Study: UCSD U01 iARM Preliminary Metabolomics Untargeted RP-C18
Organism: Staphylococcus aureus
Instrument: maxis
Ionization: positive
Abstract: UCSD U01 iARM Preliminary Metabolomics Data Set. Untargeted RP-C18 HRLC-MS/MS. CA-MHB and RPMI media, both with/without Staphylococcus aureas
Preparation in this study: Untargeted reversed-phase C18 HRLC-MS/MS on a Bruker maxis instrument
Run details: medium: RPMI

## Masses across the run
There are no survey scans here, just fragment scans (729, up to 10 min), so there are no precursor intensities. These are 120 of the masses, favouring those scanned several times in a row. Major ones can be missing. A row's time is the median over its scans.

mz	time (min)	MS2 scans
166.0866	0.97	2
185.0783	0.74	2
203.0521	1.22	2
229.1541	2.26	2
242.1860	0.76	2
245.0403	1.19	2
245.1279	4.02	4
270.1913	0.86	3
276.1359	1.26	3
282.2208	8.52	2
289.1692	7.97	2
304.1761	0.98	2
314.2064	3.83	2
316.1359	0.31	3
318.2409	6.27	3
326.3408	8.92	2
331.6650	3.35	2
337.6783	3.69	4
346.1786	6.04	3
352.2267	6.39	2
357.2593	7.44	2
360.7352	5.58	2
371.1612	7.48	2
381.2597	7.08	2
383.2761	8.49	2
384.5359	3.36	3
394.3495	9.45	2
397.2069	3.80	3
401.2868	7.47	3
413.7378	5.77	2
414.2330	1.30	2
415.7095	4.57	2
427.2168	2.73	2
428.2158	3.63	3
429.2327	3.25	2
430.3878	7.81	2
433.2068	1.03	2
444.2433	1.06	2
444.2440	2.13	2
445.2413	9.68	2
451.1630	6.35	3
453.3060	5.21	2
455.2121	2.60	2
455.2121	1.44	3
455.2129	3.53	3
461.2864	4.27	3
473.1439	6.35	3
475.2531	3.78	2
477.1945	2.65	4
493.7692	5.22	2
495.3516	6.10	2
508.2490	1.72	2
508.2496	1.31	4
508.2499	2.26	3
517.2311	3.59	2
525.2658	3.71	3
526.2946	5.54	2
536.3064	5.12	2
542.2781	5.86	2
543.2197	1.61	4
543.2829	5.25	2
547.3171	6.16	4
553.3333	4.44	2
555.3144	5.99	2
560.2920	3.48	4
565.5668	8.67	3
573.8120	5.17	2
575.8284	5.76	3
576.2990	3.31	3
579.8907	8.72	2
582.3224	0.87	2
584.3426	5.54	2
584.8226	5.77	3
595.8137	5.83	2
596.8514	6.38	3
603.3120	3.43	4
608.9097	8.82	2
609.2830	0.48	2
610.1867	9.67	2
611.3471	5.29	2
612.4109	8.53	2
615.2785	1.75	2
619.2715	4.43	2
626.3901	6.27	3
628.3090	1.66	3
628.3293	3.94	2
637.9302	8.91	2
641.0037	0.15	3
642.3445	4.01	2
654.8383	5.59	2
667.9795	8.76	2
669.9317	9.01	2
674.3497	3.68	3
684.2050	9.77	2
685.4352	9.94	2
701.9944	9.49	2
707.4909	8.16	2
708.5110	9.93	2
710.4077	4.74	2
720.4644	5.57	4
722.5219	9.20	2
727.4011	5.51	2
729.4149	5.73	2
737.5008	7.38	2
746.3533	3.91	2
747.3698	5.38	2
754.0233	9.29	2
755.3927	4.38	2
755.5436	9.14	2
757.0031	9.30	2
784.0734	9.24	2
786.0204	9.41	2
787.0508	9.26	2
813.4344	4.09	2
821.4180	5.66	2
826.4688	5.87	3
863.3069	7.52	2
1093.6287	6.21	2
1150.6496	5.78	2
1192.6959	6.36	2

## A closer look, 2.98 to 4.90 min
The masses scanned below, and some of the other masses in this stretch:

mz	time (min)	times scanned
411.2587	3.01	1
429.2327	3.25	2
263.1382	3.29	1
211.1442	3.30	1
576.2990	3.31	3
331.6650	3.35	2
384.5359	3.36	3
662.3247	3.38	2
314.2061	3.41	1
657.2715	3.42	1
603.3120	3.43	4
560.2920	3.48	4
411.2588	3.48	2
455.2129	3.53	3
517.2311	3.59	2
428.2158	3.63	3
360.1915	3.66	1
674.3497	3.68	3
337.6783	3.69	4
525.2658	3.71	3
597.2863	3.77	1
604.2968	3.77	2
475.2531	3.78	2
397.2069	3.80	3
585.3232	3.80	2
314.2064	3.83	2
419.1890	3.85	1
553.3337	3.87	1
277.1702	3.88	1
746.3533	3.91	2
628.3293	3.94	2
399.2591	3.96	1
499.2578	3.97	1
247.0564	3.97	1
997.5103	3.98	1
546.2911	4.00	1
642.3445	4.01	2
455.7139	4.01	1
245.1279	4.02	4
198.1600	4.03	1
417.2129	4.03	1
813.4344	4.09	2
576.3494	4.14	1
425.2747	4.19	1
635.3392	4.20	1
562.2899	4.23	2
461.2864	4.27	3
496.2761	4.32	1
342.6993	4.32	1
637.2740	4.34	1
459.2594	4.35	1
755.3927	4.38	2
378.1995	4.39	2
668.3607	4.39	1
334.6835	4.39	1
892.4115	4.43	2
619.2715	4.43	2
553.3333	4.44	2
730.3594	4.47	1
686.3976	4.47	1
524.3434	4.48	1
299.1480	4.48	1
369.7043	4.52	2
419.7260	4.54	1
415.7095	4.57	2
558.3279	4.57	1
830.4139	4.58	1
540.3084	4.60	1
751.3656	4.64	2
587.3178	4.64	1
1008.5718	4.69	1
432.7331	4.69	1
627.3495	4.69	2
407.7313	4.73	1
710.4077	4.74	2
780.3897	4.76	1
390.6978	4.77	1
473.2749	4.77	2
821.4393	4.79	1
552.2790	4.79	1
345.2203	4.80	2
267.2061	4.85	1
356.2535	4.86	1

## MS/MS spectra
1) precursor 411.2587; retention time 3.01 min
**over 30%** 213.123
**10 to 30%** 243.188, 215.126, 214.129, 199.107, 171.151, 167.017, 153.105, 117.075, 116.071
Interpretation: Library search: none. Formula: undetermined. Fragments with one fitting formula: 116.071 C5H10NO2+.

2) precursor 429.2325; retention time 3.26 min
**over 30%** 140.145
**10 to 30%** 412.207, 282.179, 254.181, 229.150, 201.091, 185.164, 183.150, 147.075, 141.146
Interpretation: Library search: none. Formula: undetermined. Losses from the precursor: NH3 to 412.207. Fragments with one fitting formula: 140.145 C9H18N+.

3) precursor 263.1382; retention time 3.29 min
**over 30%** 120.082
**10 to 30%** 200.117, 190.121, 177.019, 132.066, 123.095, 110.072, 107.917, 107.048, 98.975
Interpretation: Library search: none. Tentative formulas, best first: C14H19N2O3+, score 0.20.

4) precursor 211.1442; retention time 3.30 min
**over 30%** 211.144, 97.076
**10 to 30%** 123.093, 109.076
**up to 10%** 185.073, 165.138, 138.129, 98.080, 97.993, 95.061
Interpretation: C11H19N2O2+; most likely C11H18N2O2 as [M+H]+. No structure assigned. (p = 0.91).
Annotated peaks: m/z 165.138 C10H17N2+ (CH2O2 lost) | m/z 138.129 C9H16N+ (C2H3NO2 lost) | m/z 123.093 C7H11N2+ (C4H8O2 lost) | m/z 109.076 C6H9N2+ (C5H10O2 lost) | m/z 97.076 C5H9N2+ (C6H10O2 lost) | m/z 95.061 C5H7N2+ (C6H12O2 lost)

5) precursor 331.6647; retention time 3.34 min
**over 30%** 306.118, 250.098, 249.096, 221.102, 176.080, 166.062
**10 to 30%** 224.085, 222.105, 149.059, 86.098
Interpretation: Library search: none. Formula: undetermined. Fragments with one fitting formula: 86.098 C5H12N+.

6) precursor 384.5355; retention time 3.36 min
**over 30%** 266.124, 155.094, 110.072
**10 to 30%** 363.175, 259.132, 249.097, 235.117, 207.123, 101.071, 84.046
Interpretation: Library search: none. Formula: undetermined. Fragments with one fitting formula: 101.071 C4H9N2O+, 84.046 C4H6NO+.

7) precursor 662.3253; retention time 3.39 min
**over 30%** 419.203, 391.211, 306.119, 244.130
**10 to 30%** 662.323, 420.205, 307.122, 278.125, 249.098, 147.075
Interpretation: C29H44N9O9+; most likely C29H43N9O9 as [M+H]+. No structure assigned. (p = 0.92). Class: Polypeptides.
Candidates for C29H43N9O9 [M+H]+, with the chance of each: CC(C)CC(NC(=O)CNC(=O)C(Cc1cnc[nH]1)NC(=O)C1CCC(=O)N1)C(=O)N1CCCC1C(=O)NC(CCC(N)=O)C(=O)O (in silico) (12%) | CCC(C)C(NC(=O)CNC(=O)C(Cc1cnc[nH]1)NC(=O)C1CCC(=O)N1)C(=O)N1CCCC1C(=O)NC(CCC(N)=O)C(=O)O (in silico) (9%) | something else (79%)

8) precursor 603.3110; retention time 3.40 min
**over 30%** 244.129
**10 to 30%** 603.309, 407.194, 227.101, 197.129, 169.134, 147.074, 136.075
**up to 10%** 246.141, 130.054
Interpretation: C29H43N6O8+; most likely C29H42N6O8 as [M+H]+. No structure assigned. (p = 0.75).
Annotated peaks: m/z 603.309 precursor | m/z 197.129 C10H17N2O2+ | m/z 169.134 C9H17N2O+
Candidates for C29H42N6O8 [M+H]+, with the chance of each: CC(C)C(N)C(=O)N1CCCC1C(=O)NC(Cc1ccc(O)cc1)C(=O)N1CCCC1C(=O)NC(CCC(N)=O)C(=O)O (38%) | CC(C)C(NC(=O)C1CCCN1)C(=O)NC(Cc1ccc(O)cc1)C(=O)NC(CCC(N)=O)C(=O)N1CCCC1C(=O)O (in silico) (4%) | something else (58%)

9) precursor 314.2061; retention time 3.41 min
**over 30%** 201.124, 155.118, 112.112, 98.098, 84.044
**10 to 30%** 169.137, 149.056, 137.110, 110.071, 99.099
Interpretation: Composition C15H28N3O4+; not identified further. (p = 0.96). Class: Carboxylic acids and derivatives. This scan alone may not settle the call.
Annotated peaks: m/z 201.124 C9H17N2O3+ (C6H11NO lost) | m/z 155.118 C8H15N2O+ (C7H13NO3 lost) | m/z 149.056 C4H9N2O4+ (C11H19N lost) | m/z 112.112 C7H14N+ | m/z 110.071 C5H8N3+ | m/z 98.098 C6H12N+ | m/z 84.044 C4H6NO+

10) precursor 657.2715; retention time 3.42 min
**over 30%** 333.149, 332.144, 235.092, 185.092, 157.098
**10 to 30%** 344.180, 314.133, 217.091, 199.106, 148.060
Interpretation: C27H41N6O13+; most likely C27H40N6O13 as [M+H]+. No structure assigned. This scan alone may not settle the call. (p = 0.84).
Annotated peaks: m/z 199.106 C4H15N4O5+ | m/z 185.092 C8H13N2O3+ | m/z 157.098 C7H13N2O2+ | m/z 148.060 C5H10NO4+
Candidates for C27H40N6O13 [M+H]+, with the chance of each: CC(C)C(NC(=O)C(CC(=O)O)NC(=O)C1CCC(=O)N1)C(=O)N1CCCC1C(=O)NC(CO)C(=O)NC(CCC(=O)O)C(=O)O (in silico) (18%) | something else (82%)

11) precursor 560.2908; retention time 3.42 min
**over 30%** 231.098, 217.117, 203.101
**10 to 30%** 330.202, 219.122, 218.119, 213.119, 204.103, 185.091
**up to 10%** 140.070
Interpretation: C24H42N5O10+; most likely C24H41N5O10 as [M+H]+. No structure assigned. (p = 0.92). Class: Polypeptides. This scan alone may not settle the call.
Annotated peaks: m/z 231.098 C9H15N2O5+ | m/z 213.119 C5H17N4O5+ | m/z 140.070 C7H10NO2+
Candidates for C24H41N5O10 [M+H]+, with the chance of each: CCC(C)C(NC(=O)C(CCC(=O)O)NC(=O)C(N)C(C)O)C(=O)N1CCCC1C(=O)NC(C(=O)O)C(C)O (in silico) (11%) | CC(C)CC(NC(=O)C(CCC(=O)O)NC(=O)C(N)C(C)O)C(=O)N1CCCC1C(=O)NC(C(=O)O)C(C)O (in silico) (7%) | something else (82%)

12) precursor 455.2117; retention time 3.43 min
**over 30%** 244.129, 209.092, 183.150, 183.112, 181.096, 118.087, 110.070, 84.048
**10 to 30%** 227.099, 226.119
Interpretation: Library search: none. Tentative formulas, best first: C24H31N4O3S+, score 0.10. Fragments with one fitting formula: 118.087 C5H12NO2+.

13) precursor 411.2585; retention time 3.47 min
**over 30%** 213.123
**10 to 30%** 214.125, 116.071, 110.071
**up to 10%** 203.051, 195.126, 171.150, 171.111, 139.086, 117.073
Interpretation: C20H35N4O5+; most likely C20H34N4O5 as [M+H]+. No structure assigned. This scan alone may not settle the call. (p = 0.73).
Annotated peaks: m/z 213.123 C10H17N2O3+ (C10H18N2O2 lost) | m/z 171.150 C9H19N2O+ | m/z 139.086 C7H11N2O+ | m/z 116.071 C5H10NO2+ | m/z 110.071 C5H8N3+
Candidates for C20H34N4O5 [M+H]+, with the chance of each: CC(C)C(N)C(=O)NC(C(=O)N1CCCC1C(=O)N1CCCC1C(=O)O)C(C)C (35%) | something else (65%)

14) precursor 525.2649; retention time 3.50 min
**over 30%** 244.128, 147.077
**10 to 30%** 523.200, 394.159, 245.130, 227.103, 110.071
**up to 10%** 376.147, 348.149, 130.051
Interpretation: C23H37N6O8+; most likely C23H36N6O8 as [M+H]+. No structure assigned. (p = 0.83). Class: Polypeptides.
Annotated peaks: m/z 394.159 C18H24N3O7+ (C5H13N3O lost) | m/z 376.147 C13H22N5O8+ (C10H15N lost) | m/z 147.077 C5H11N2O3+ | m/z 130.051 C5H8NO3+ | m/z 110.071 C5H8N3+
Candidates for C23H36N6O8 [M+H]+, with the chance of each: CC(C)CC(NC(=O)CNC(=O)C1CCC(=O)N1)C(=O)N1CCCC1C(=O)NC(CCC(N)=O)C(=O)O (in silico) (6%) | CCC(C)C(NC(=O)CNC(=O)C1CCC(=O)N1)C(=O)N1CCCC1C(=O)NC(CCC(N)=O)C(=O)O (in silico) (4%) | something else (90%)

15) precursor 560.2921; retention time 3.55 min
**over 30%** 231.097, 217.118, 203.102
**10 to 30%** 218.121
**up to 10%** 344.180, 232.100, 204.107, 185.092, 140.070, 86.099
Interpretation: C24H42N5O10+; most likely C24H41N5O10 as [M+H]+. No structure assigned. (p = 0.98). Class: Polypeptides.
Annotated peaks: m/z 231.097 C9H15N2O5+ | m/z 217.118 C9H17N2O4+ | m/z 203.102 C8H15N2O4+ | m/z 185.092 C8H13N2O3+
Candidates for C24H41N5O10 [M+H]+, with the chance of each: CCC(C)C(NC(=O)C(CCC(=O)O)NC(=O)C(N)C(C)O)C(=O)N1CCCC1C(=O)NC(C(=O)O)C(C)O (in silico) (12%) | CC(C)CC(NC(=O)C(CCC(=O)O)NC(=O)C(N)C(C)O)C(=O)N1CCCC1C(=O)NC(C(=O)O)C(C)O (in silico) (7%) | something else (81%)

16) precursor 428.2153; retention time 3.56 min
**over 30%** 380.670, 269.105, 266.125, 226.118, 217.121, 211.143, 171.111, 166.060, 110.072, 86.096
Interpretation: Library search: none. Formula: undetermined. Fragments with one fitting formula: 86.096 C5H12N+.

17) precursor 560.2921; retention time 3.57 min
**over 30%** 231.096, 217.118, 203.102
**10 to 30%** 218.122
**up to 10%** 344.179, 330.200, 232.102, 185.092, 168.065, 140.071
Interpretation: C24H42N5O10+; most likely C24H41N5O10 as [M+H]+. No structure assigned. (p = 0.98). Class: Polypeptides.
Annotated peaks: m/z 344.179 C10H26N5O8+ | m/z 217.118 C9H17N2O4+ | m/z 185.092 C8H13N2O3+ | m/z 168.065 C8H10NO3+ | m/z 140.071 C7H10NO2+
Candidates for C24H41N5O10 [M+H]+, with the chance of each: CCC(C)C(NC(=O)C(CCC(=O)O)NC(=O)C(N)C(C)O)C(=O)N1CCCC1C(=O)NC(C(=O)O)C(C)O (in silico) (12%) | CC(C)CC(NC(=O)C(CCC(=O)O)NC(=O)C(N)C(C)O)C(=O)N1CCCC1C(=O)NC(C(=O)O)C(C)O (in silico) (7%) | something else (81%)

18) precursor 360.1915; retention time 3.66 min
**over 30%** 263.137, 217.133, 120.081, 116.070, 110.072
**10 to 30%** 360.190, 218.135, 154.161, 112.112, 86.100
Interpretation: Best ion formula, uncertain: C16H30N3O4S+. This scan alone may not settle the call. (p = 0.50).
Annotated peaks: m/z 217.133 C13H17N2O+ | m/z 154.161 C10H20N+ | m/z 120.081 C8H10N+ | m/z 116.070 C5H10NO2+ | m/z 112.112 C7H14N+ | m/z 110.072 C5H8N3+
Candidates for C16H29N3O4S [M+H]+, with the chance of each: Met-Pro-Ile, CCC(C)C(NC(=O)C1CCCN1C(=O)C(N)CCSC)C(=O)O (12%) | Met-Pro-Leu, CSCCC(N)C(=O)N1CCCC1C(=O)NC(CC(C)C)C(=O)O (9%) | something else (79%)

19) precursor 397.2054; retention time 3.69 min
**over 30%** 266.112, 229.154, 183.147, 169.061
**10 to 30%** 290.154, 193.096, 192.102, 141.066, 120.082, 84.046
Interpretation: C18H29N4O6+; most likely C18H28N4O6 as [M+H]+. No structure assigned. This scan alone may not settle the call. (p = 0.75).
Annotated peaks: m/z 290.154 C15H20N3O3+ (C3H9NO3 lost) | m/z 266.112 C12H16N3O4+ (C6H13NO2 lost) | m/z 229.154 C11H21N2O3+ (C7H8N2O3 lost) | m/z 192.102 C11H14NO2+ | m/z 169.061 C7H9N2O3+ | m/z 141.066 C6H9N2O2+ | m/z 120.082 C8H10N+ | m/z 84.046 C4H6NO+
Candidates for C18H28N4O6 [M+H]+, with the chance of each: CCC(C)C(NC(=O)C1CCCN1C(=O)CNC(=O)C1CCC(=O)N1)C(=O)O (in silico) (9%) | CC(C)CC(NC(=O)C1CCCN1C(=O)CNC(=O)C1CCC(=O)N1)C(=O)O (in silico) (4%) | something else (87%)

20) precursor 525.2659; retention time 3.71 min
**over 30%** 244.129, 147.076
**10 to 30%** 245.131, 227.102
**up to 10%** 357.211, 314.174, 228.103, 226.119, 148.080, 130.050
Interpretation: Composition C23H37N6O8+; not identified further. (p = 0.93). Class: Polypeptides.
Annotated peaks: m/z 147.076 C5H11N2O3+ | m/z 130.050 C5H8NO3+

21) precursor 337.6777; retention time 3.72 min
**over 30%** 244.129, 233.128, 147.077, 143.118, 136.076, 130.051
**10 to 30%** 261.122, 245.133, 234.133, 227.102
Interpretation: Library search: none. Formula: undetermined.

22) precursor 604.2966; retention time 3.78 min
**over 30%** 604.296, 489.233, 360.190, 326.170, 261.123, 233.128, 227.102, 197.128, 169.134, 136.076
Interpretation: Likely beta-casochemotide-1, CC(C)C(NC(=O)C1CCCN1C(=O)C(N)Cc1ccc(O)cc1)C(=O)NC(CCC(=O)O)C(=O)N1CCCC1C(=O)O or a close isomer (C29H41N5O9, [M+H]+). (p = 0.74). Class: Polypeptides.
Annotated peaks: m/z 604.296 precursor | m/z 489.233 C24H33N4O7+ (C5H9NO2 lost) | m/z 169.134 C9H17N2O+ | m/z 136.076 C8H10NO+

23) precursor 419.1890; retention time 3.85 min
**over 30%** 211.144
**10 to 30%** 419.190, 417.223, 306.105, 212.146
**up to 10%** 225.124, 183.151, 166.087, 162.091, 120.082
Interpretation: Elutes with scan 19, and together they fit one molecule, C18H28N4O6, as [M+H]+ there and [M+Na]+ here. So this ion is probably C18H28N4NaO6+.
Annotated peaks: m/z 419.190 precursor | m/z 306.105 C12H17N3NaO5+ (C6H11NO lost) | m/z 183.151 C10H19N2O+ | m/z 166.087 C9H12NO2+ | m/z 120.082 C8H10N+
Candidates for C18H28N4O6 [M+Na]+, with the chance of each: CCC(C)C(NC(=O)C1CCCN1C(=O)CNC(=O)C1CCC(=O)N1)C(=O)O (in silico) (11%) | CC(C)CC(NC(=O)C1CCCN1C(=O)CNC(=O)C1CCC(=O)N1)C(=O)O (in silico) (3%) | something else (86%)

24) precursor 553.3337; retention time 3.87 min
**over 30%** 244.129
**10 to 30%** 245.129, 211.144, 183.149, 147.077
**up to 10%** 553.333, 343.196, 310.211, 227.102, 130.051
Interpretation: Tentatively CC(C)CC(N)C(=O)N1CCCC1C(=O)NC(C(=O)N1CCCC1C(=O)NC(CCC(N)=O)C(=O)O)C(C)C or a related isomer (C26H44N6O7, [M+H]+). (p = 0.54).
Annotated peaks: m/z 553.333 precursor | m/z 245.129 C14H17N2O2+ | m/z 244.129 C10H18N3O4+ | m/z 211.144 C11H19N2O2+ | m/z 183.149 C10H19N2O+ | m/z 147.077 C5H11N2O3+ | m/z 130.051 C5H8NO3+

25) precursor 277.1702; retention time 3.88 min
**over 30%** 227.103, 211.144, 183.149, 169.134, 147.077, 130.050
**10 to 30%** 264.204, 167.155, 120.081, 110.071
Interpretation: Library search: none. Formula: undetermined.

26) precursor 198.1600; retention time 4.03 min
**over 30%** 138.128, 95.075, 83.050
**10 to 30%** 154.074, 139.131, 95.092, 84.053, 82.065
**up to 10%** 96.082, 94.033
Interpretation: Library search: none. Tentative formulas, best first: C10H20N3O+, score 0.18. Fragments with one fitting formula: 96.082 C6H10N+.

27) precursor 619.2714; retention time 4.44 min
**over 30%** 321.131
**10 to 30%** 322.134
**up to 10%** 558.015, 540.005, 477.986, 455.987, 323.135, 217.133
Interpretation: Composition C30H44NaO12+; not identified further. (p = 0.91)

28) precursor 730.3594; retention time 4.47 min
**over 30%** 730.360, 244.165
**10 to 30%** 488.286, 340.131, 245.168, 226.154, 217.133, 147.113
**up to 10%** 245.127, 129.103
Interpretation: C35H52N7O8S+; most likely C35H51N7O8S as [M+H]+. No structure assigned. (p = 0.97). Class: Carboxylic acids and derivatives.
Annotated peaks: m/z 730.360 precursor | m/z 244.165 C11H22N3O3+ | m/z 217.133 C13H17N2O+ | m/z 147.113 C6H15N2O2+ | m/z 129.103 C6H13N2O+

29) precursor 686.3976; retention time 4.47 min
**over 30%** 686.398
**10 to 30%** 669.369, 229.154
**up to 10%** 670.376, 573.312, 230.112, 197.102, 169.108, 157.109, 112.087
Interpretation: Tentatively CCC(C)C(NC(=O)C1CCCN1C(=O)C(Cc1ccccc1)NC(=O)C1CCCN1C(=O)CNC(=O)C(N)CCCNC(=N)N)C(=O)O or a related isomer (C33H51N9O7, [M+H]+). (p = 0.61). Class: Polypeptides.
Annotated peaks: m/z 670.376 C32H48N9O7+ (CH4 lost) | m/z 669.369 C33H49N8O7+ (NH3 lost) | m/z 573.312 C27H41N8O6+ (C6H11NO lost) | m/z 169.108 C7H13N4O+ | m/z 157.109 C6H13N4O+ | m/z 112.087 C5H10N3+

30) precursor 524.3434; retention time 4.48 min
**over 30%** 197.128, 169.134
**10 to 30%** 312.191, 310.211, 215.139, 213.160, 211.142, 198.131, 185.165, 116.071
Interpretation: C26H46N5O6+; most likely C26H45N5O6 as [M+H]+. No structure assigned. (p = 0.98). Class: Polypeptides.
Annotated peaks: m/z 215.139 C10H19N2O3+ | m/z 213.160 C11H21N2O2+ | m/z 211.142 C6H19N4O4+ | m/z 197.128 C10H17N2O2+ | m/z 185.165 C10H21N2O+ | m/z 169.134 C9H17N2O+ | m/z 116.071 C5H10NO2+
Candidates for C26H45N5O6 [M+H]+, with the chance of each: CC(C)CC(NC(=O)C(N)C(C)C)C(=O)N1CCCC1C(=O)NC(C(=O)N1CCCC1C(=O)O)C(C)C (45%) | CCC(C)C(NC(=O)C(N)C(C)C)C(=O)N1CCCC1C(=O)NC(C(=O)N1CCCC1C(=O)O)C(C)C (in silico) (5%) | something else (50%)

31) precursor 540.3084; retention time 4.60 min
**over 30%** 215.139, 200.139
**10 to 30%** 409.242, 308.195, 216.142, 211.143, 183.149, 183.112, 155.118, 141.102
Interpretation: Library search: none. Tentative formulas, best first: C27H46N3O6S+, score 0.16.

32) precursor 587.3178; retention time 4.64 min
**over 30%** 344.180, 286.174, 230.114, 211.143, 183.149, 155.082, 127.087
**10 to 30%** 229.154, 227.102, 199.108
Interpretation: C29H43N6O7+; most likely C29H42N6O7 as [M+H]+. No structure assigned. (p = 0.94). Class: Polypeptides.
Annotated peaks: m/z 344.180 C15H26N3O6+ | m/z 230.114 C9H16N3O4+ | m/z 229.154 C11H21N2O3+ | m/z 199.108 C9H15N2O3+ | m/z 183.149 C10H19N2O+ | m/z 155.082 C7H11N2O2+ | m/z 127.087 C6H11N2O+
Candidates for C29H42N6O7 [M+H]+, with the chance of each: CC(C)CC(NC(=O)C1CCCN1C(=O)C(Cc1ccccc1)NC(=O)C1CCCN1C(=O)CN)C(=O)NCC(=O)O (in silico) (9%) | CCC(C)C(NC(=O)C1CCCN1C(=O)C(Cc1ccccc1)NC(=O)C1CCCN1C(=O)CN)C(=O)NCC(=O)O (in silico) (3%) | something else (88%)

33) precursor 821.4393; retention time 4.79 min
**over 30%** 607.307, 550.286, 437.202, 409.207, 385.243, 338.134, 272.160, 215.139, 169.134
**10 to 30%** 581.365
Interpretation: C38H61N8O12+; most likely C38H60N8O12 as [M+H]+. No structure assigned. (p = 0.93). Class: Polypeptides.
Annotated peaks: m/z 169.134 C9H17N2O+
Candidates for C38H60N8O12 [M+H]+, with the chance of each: CC(C)CC(NC(=O)C(NC(=O)C1CCCN1C(=O)C(CCC(=O)O)NC(=O)C1CCC(=O)N1)C(C)C)C(=O)NCC(=O)N1CCCC1C(=O)NC(C(=O)O)C(C)C (in silico) (20%) | something else (80%)

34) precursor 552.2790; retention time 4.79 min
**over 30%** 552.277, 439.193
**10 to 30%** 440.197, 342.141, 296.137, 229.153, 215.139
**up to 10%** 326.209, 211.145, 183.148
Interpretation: C27H39N5NaO6+; most likely C27H39N5O6 as [M+Na]+. No structure assigned. (p = 0.94). Class: Polypeptides.
Annotated peaks: m/z 552.277 precursor | m/z 439.193 C21H28N4NaO5+ (C6H11NO lost)
Candidates for C27H39N5O6 [M+Na]+, with the chance of each: CCC(C)C(NC(=O)C1CCCN1C(=O)C(Cc1ccccc1)NC(=O)C1CCCN1C(=O)CN)C(=O)O (48%) | CC(C)CC(NC(=O)C1CCCN1C(=O)C(Cc1ccccc1)NC(=O)C1CCCN1C(=O)CN)C(=O)O (11%) | something else (41%)

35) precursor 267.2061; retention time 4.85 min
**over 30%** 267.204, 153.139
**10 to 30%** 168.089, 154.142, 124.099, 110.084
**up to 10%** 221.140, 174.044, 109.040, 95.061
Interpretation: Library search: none. Tentative formulas, best first: C15H27N2O2+, score 0.28. Fragments with one fitting formula: 95.061 C5H7N2+.

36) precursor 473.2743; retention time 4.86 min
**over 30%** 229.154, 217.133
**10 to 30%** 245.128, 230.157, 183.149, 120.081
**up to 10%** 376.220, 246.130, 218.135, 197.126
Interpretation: C25H37N4O5+; most likely C25H36N4O5 as [M+H]+. No structure assigned. (p = 0.95). Class: Polypeptides.
Annotated peaks: m/z 229.154 C11H21N2O3+ | m/z 197.126 C5H17N4O4+ | m/z 183.149 C10H19N2O+ | m/z 120.081 C8H10N+
Candidates for C25H36N4O5 [M+H]+, with the chance of each: CCC(C)C(NC(=O)C1CCCN1C(=O)C(Cc1ccccc1)NC(=O)C1CCCN1)C(=O)O (in silico) (19%) | CC(C)CC(NC(=O)C1CCCN1C(=O)C(Cc1ccccc1)NC(=O)C1CCCN1)C(=O)O (in silico) (3%) | something else (78%)

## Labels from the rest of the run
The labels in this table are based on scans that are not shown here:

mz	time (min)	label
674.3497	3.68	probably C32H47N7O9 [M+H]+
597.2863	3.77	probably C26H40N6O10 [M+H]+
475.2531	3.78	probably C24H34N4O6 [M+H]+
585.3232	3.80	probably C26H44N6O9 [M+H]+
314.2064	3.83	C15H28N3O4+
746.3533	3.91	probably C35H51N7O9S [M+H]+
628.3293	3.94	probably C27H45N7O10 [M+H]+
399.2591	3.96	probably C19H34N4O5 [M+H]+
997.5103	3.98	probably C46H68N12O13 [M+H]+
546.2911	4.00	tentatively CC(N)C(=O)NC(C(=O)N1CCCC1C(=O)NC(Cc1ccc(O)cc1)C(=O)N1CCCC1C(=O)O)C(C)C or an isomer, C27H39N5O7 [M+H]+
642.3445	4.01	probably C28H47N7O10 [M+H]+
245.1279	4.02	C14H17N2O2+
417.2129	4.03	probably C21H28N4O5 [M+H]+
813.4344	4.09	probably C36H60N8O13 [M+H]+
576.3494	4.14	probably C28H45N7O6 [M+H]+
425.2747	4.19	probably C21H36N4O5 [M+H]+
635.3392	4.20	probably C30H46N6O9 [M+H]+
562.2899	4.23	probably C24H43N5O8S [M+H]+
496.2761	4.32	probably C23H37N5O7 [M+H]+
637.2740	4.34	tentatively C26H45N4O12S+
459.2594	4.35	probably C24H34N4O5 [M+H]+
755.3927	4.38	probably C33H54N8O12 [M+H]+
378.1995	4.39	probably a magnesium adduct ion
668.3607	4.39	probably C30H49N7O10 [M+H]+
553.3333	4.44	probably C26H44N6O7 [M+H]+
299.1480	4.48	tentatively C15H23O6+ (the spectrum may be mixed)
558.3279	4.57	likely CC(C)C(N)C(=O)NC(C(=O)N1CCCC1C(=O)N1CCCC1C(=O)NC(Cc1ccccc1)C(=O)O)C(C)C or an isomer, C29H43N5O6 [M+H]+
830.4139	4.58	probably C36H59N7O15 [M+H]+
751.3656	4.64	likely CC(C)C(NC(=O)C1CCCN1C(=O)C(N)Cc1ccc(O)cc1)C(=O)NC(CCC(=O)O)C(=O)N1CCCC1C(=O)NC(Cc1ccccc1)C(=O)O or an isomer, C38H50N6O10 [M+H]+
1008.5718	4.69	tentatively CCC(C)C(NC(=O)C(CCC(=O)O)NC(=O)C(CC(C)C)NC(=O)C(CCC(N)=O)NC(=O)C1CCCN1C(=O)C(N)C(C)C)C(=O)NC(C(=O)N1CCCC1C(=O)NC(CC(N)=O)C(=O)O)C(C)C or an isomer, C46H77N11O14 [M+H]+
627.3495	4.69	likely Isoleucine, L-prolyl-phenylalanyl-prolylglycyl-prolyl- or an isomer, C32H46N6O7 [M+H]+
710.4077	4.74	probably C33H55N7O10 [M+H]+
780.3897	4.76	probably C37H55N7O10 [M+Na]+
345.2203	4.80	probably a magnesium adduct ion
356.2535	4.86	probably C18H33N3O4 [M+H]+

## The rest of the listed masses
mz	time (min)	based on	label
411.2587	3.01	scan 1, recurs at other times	unknown (perhaps background, or a peak's tail)
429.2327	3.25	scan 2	unknown
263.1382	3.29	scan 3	unknown
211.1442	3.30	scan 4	probably C11H18N2O2 [M+H]+
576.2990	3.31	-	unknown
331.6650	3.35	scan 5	unknown
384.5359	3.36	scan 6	unknown
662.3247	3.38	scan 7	probably C29H43N9O9 [M+H]+
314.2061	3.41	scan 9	probably C15H28N3O4+
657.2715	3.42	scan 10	probably C27H40N6O13 [M+H]+
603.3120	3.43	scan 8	probably C29H42N6O8 [M+H]+
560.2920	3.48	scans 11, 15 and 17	probably C24H41N5O10 [M+H]+
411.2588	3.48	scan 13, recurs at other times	probably C20H34N4O5 [M+H]+ (perhaps background, or a peak's tail)
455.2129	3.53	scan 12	unknown
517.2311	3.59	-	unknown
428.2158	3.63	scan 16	unknown
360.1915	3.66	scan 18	tentatively C16H30N3O4S+
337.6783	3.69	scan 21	unknown
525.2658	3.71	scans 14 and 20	probably C23H36N6O8 [M+H]+
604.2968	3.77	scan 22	likely beta-casochemotide-1 or an isomer, C29H41N5O9 [M+H]+
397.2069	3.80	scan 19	probably C18H28N4O6 [M+H]+
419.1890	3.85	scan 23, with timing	probably [M+Na]+ of the molecule that gives 397.2069 (C18H28N4O6)
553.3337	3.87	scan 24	tentatively CC(C)CC(N)C(=O)N1CCCC1C(=O)NC(C(=O)N1CCCC1C(=O)NC(CCC(N)=O)C(=O)O)C(C)C or an isomer, C26H44N6O7 [M+H]+
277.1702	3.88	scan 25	unknown
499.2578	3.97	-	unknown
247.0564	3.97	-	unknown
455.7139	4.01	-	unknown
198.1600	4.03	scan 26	unknown
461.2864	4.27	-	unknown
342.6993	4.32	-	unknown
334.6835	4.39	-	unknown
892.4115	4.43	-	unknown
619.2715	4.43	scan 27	C30H44NaO12+
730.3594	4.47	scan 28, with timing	probably C35H51N7O8S [M+H]+, though it may just be [M+2Na-H]+ of the molecule that gives 686.3976 (C33H51N9O7)
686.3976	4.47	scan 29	tentatively CCC(C)C(NC(=O)C1CCCN1C(=O)C(Cc1ccccc1)NC(=O)C1CCCN1C(=O)CNC(=O)C(N)CCCNC(=N)N)C(=O)O or an isomer, C33H51N9O7 [M+H]+
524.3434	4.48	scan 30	probably C26H45N5O6 [M+H]+
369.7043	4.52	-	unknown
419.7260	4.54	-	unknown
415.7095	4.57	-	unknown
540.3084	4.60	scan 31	unknown
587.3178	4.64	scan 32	probably C29H42N6O7 [M+H]+
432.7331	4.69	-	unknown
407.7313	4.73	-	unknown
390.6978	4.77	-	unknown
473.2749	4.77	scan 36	probably C25H36N4O5 [M+H]+
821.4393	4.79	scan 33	probably C38H60N8O12 [M+H]+
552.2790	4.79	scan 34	probably C27H39N5O6 [M+Na]+
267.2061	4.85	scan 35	unknown

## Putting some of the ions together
- At 3.80 min, 2 masses probably come from one molecule, C18H28N4O6: 397.2069 [M+H]+ and 419.1890 [M+Na]+.